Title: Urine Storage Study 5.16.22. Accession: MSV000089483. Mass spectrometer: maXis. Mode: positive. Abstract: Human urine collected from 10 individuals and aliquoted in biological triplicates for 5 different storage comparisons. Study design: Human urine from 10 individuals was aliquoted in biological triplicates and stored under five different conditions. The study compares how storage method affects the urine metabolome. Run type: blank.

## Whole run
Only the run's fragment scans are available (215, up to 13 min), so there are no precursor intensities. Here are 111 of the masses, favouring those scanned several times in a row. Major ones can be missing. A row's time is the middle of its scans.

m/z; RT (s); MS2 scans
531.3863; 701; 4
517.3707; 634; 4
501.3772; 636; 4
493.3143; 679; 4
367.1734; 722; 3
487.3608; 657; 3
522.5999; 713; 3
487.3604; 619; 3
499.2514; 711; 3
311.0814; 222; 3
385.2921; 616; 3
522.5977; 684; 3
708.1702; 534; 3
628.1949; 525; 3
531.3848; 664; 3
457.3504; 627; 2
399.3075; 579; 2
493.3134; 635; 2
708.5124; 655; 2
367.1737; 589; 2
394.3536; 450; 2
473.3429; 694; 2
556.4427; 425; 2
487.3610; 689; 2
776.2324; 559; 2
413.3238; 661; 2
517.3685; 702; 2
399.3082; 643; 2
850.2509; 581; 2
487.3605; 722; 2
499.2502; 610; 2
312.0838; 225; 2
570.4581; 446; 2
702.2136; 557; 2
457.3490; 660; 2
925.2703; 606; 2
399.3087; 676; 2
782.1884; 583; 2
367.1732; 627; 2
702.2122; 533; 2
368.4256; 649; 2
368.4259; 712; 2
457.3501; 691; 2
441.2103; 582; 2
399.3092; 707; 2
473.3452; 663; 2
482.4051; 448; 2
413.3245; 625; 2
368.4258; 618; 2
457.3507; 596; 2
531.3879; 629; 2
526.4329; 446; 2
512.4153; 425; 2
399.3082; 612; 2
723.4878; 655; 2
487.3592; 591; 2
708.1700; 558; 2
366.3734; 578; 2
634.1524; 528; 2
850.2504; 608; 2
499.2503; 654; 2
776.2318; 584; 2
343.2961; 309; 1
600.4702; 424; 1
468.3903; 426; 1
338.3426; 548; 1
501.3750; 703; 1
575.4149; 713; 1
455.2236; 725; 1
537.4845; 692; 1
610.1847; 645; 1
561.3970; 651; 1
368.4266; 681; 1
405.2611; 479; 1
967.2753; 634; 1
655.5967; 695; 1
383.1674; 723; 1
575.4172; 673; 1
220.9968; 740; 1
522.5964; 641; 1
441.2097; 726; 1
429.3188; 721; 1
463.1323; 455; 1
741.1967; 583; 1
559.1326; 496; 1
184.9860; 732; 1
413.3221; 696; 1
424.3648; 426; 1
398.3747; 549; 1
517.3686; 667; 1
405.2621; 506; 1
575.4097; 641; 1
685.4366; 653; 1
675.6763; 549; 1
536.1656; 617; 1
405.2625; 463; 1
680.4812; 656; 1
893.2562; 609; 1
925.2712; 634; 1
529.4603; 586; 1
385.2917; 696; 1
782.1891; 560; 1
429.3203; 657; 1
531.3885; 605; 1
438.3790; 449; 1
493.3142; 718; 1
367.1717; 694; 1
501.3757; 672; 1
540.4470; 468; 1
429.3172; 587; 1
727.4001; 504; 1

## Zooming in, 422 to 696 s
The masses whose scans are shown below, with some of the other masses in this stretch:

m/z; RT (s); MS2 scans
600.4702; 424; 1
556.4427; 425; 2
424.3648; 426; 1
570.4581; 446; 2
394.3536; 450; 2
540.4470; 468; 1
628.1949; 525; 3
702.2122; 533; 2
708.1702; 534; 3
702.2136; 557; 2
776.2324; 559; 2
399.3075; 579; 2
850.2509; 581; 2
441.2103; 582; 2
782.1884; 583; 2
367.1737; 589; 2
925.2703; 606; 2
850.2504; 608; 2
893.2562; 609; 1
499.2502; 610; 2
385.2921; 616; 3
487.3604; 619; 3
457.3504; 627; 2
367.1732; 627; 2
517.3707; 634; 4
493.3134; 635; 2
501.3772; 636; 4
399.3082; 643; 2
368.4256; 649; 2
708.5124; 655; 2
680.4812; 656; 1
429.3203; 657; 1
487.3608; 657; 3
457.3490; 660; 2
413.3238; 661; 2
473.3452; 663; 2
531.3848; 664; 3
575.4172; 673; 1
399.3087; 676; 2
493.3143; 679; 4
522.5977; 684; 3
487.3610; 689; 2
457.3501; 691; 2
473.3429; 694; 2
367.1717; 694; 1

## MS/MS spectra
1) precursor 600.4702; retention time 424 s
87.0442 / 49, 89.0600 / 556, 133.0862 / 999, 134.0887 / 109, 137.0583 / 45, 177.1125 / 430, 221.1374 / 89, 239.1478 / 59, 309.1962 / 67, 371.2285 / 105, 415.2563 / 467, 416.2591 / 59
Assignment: Likely Polidocanol, CCCCCCCCCCCCOCCOCCOCCOCCOCCOCCOCCOCCOCCO or a close isomer (C30H62O10, [M+NH4]+). (p = 0.73). Likely class: Organooxygen compounds.
Peak formulas, by exact mass: m/z 371.2285 C16H35O9+; m/z 239.1478 C10H23O6+; m/z 221.1374 C10H21O5+; m/z 177.1125 C8H17O4+; m/z 137.0583 C8H9O2+; m/z 133.0862 C6H13O3+; m/z 89.0600 C4H9O2+; m/z 87.0442 C4H7O2+

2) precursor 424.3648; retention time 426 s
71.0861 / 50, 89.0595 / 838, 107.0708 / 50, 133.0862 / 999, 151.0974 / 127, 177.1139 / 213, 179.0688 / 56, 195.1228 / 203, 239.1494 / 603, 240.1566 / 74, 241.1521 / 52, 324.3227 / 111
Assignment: Likely Laureth-5, CCCCCCCCCCCCOCCOCCOCCOCCOCCO or a close isomer (C22H46O6, [M+NH4]+). (p = 0.77). Likely class: Organooxygen compounds.
Peak formulas, by exact mass: m/z 324.3227 C21H42NO+; m/z 239.1494 C10H23O6+ (C12H27N lost); m/z 195.1228 C8H19O5+; m/z 151.0974 C6H15O4+; m/z 107.0708 C4H11O3+; m/z 71.0861 C5H11+
Ranked candidates for C22H46O6 [M+NH4]+: Laureth-5, CCCCCCCCCCCCOCCOCCOCCOCCOCCO 0.48; CCCCCCCCCCC(C)OCCOCCOCCOCCOCCO 0.17; CCCCCCCCCC(CC)OCCOCCOCCOCCOCCO 0.09; CCCCCCCC(CCCC)OCCOCCOCCOCCOCCO 0.04; something else 0.22

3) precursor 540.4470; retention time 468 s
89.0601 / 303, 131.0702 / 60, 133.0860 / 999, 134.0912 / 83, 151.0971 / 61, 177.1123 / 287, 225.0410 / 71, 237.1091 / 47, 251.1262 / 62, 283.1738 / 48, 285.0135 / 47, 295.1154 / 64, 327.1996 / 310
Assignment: Likely formula C28H58O8 ([M+NH4]+, ion C28H62NO8+). (p = 0.80). Likely class: Organooxygen compounds.
Peak formulas, by exact mass: m/z 327.1996 C14H31O8+; m/z 283.1738 C12H27O7+; m/z 151.0971 C6H15O4+; m/z 131.0702 C6H11O3+
Ranked candidates for C28H58O8 [M+NH4]+: CCCCCCCCCCCCCCOCCOCCOCCOCCOCCOCCOCCO 0.51; CCCCCCCCCCCCC(C)OCCOCCOCCOCCOCCOCCOCCO (in silico) 0.03; something else 0.46

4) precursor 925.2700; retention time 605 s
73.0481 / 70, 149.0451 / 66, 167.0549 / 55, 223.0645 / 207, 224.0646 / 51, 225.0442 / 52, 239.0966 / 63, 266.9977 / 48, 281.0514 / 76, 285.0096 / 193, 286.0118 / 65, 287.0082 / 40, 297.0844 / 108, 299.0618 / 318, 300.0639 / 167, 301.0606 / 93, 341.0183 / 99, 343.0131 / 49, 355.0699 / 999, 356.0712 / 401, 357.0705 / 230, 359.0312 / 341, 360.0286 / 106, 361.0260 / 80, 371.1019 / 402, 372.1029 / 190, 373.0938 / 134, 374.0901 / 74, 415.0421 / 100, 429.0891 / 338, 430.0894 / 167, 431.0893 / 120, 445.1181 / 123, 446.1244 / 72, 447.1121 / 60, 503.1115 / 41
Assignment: Reads as siloxane background ion. (p = 0.95)

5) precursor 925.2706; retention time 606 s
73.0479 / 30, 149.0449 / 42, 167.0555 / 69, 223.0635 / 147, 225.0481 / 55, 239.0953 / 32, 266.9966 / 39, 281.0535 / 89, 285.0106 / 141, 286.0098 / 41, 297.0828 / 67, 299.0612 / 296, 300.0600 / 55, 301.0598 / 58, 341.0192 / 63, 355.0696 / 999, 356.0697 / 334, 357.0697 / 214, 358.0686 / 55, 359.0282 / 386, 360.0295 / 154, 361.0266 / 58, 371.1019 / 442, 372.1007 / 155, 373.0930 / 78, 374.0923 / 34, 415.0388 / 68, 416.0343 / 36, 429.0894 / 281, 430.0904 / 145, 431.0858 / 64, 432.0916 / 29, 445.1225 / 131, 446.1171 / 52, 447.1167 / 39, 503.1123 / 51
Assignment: Reads as siloxane background ion. (p = 0.95)

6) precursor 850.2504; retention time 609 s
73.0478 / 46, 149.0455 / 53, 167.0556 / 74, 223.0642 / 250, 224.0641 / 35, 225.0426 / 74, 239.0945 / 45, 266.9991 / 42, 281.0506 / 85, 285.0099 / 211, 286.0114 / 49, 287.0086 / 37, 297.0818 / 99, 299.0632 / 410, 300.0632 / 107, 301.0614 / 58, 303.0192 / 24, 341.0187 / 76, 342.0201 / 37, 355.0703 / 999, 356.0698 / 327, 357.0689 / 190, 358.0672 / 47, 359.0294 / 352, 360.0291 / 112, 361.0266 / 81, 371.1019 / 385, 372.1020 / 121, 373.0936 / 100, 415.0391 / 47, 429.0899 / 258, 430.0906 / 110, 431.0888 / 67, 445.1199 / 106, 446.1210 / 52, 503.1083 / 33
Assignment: Reads as siloxane background ion. (p = 0.95)

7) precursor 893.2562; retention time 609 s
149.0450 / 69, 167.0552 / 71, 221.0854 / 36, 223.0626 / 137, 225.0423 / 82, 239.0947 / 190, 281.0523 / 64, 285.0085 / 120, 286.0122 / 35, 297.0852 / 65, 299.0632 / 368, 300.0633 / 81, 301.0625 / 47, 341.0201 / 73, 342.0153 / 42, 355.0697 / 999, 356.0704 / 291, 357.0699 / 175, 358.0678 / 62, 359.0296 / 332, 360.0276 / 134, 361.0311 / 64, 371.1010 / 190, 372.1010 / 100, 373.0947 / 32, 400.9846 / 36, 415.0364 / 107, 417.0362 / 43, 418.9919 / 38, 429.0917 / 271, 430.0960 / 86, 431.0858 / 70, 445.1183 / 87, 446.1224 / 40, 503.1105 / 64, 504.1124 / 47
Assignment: Reads as siloxane background ion. (p = 0.95)

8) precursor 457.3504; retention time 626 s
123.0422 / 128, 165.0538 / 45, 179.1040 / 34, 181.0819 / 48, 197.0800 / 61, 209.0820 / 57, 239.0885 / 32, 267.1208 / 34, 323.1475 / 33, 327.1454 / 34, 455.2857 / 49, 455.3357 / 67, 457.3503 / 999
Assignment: Ranked ion formulas (unconfirmed): C24H50NaO6+ 0.09.

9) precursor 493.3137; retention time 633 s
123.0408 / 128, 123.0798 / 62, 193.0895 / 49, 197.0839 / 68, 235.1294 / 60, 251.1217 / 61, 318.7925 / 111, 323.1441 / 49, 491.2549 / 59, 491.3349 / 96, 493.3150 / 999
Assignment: Best ion formula, uncertain: C26H46NaO7+. Another ion of the same compound would help confirm this.

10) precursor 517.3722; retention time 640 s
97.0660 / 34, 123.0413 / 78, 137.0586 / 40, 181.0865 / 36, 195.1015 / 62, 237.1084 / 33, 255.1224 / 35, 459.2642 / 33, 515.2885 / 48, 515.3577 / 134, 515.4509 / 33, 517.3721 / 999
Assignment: Ranked ion formulas (unconfirmed): C26H54NaO8+ 0.19.

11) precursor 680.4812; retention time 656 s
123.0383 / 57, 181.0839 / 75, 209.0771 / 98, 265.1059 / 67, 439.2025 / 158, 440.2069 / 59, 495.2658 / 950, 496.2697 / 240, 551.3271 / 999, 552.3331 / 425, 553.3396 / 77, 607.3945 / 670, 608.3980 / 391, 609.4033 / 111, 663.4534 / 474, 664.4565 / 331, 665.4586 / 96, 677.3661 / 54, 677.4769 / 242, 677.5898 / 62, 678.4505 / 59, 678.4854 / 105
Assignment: [M+NH4]+ of C42H63O4P, probably Tris(2,4-di-tert-butylphenyl)phosphate, CC(C)(C)c1ccc(OP(=O)(Oc2ccc(C(C)(C)C)cc2C(C)(C)C)Oc2ccc(C(C)(C)C)cc2C(C)(C)C)c(C(C)(C)C)c1. (p = 0.79). Likely class: Organic phosphoric acids and derivatives.
Peak formulas, by exact mass: m/z 663.4534 C42H64O4P+ (NH3 lost); m/z 607.3945 C38H56O4P+ (C4H11N lost); m/z 553.3396 C34H50O4P+ (C8H17N lost); m/z 551.3271 C34H48O4P+ (C8H19N lost); m/z 495.2658 C30H40O4P+ (C12H27N lost); m/z 439.2025 C26H32O4P+
Ranked candidates for C42H63O4P [M+NH4]+: Tris(2,4-di-tert-butylphenyl)phosphate, CC(C)(C)c1ccc(OP(=O)(Oc2ccc(C(C)(C)C)cc2C(C)(C)C)Oc2ccc(C(C)(C)C)cc2C(C)(C)C)c(C(C)(C)C)c1 0.79; something else 0.21

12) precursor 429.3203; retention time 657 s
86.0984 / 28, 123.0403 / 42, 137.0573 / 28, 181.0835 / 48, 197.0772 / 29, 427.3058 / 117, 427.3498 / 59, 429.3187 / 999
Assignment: Best ion formula, uncertain: C24H45O6+. This scan alone may not settle the call.

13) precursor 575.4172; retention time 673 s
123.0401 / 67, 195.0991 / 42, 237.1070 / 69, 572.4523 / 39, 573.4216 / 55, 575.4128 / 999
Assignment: Best ion formula, uncertain: C30H60N2O6P+.

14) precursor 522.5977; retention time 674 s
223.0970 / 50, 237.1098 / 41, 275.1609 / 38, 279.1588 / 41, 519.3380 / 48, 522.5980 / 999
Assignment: Best ion formula, uncertain: C36H76N+.

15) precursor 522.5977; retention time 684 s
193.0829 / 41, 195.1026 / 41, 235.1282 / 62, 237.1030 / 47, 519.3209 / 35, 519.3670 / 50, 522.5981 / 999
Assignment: Best ion formula, uncertain: C36H76N+.

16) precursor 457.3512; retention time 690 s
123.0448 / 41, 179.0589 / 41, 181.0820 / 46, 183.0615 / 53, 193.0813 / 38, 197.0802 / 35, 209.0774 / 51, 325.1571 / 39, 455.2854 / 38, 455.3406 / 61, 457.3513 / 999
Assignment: Best ion formula, uncertain: C26H49O6+. This scan alone may not settle the call.

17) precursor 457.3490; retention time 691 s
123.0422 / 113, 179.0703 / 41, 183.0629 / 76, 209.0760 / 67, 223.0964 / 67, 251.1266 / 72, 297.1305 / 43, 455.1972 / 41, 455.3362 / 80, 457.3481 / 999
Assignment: Best ion formula, uncertain: C26H49O6+. This scan alone may not settle the call.

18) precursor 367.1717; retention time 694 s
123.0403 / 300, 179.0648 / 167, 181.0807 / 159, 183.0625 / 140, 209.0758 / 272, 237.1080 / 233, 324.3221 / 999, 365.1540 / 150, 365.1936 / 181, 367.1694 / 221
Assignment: Best ion formula, uncertain: C17H28NaO7+. The call may need more than this one scan. Some main peaks are unassigned, so the spectrum may be mixed.

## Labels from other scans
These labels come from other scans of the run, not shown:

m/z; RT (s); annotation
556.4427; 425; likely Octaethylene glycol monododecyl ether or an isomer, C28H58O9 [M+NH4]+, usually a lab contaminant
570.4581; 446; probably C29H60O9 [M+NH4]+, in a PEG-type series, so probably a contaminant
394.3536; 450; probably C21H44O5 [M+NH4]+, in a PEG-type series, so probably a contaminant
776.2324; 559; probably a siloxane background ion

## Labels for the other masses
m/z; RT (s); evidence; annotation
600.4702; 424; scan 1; likely Polidocanol or an isomer, C30H62O10 [M+NH4]+, usually a lab contaminant
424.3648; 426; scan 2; likely Laureth-5 or an isomer, C22H46O6 [M+NH4]+, usually a lab contaminant
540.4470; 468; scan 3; probably C28H58O8 [M+NH4]+
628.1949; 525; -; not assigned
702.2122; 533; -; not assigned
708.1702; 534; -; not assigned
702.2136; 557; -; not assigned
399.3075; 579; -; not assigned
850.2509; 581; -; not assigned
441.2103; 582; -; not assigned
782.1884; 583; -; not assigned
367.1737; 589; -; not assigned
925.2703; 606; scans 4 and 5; probably a siloxane background ion
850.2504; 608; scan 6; probably a siloxane background ion
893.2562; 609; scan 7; probably a siloxane background ion
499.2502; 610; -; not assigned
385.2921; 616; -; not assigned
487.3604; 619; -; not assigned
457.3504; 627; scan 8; not assigned
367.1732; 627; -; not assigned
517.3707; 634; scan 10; not assigned
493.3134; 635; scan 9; tentatively C26H46NaO7+
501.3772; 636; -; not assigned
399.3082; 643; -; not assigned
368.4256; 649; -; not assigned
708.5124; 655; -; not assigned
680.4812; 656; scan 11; likely Tris(2,4-di-tert-butylphenyl)phosphate, C42H63O4P [M+NH4]+, usually a lab contaminant
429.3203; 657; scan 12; tentatively C24H45O6+
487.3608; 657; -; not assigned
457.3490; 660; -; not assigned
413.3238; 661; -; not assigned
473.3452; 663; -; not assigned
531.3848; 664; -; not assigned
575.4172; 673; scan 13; tentatively C30H60N2O6P+
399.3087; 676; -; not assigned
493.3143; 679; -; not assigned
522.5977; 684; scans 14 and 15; tentatively C36H76N+
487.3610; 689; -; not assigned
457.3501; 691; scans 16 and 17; tentatively C26H49O6+
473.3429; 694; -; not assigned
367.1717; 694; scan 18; tentatively C17H28NaO7+ (the spectrum may be mixed)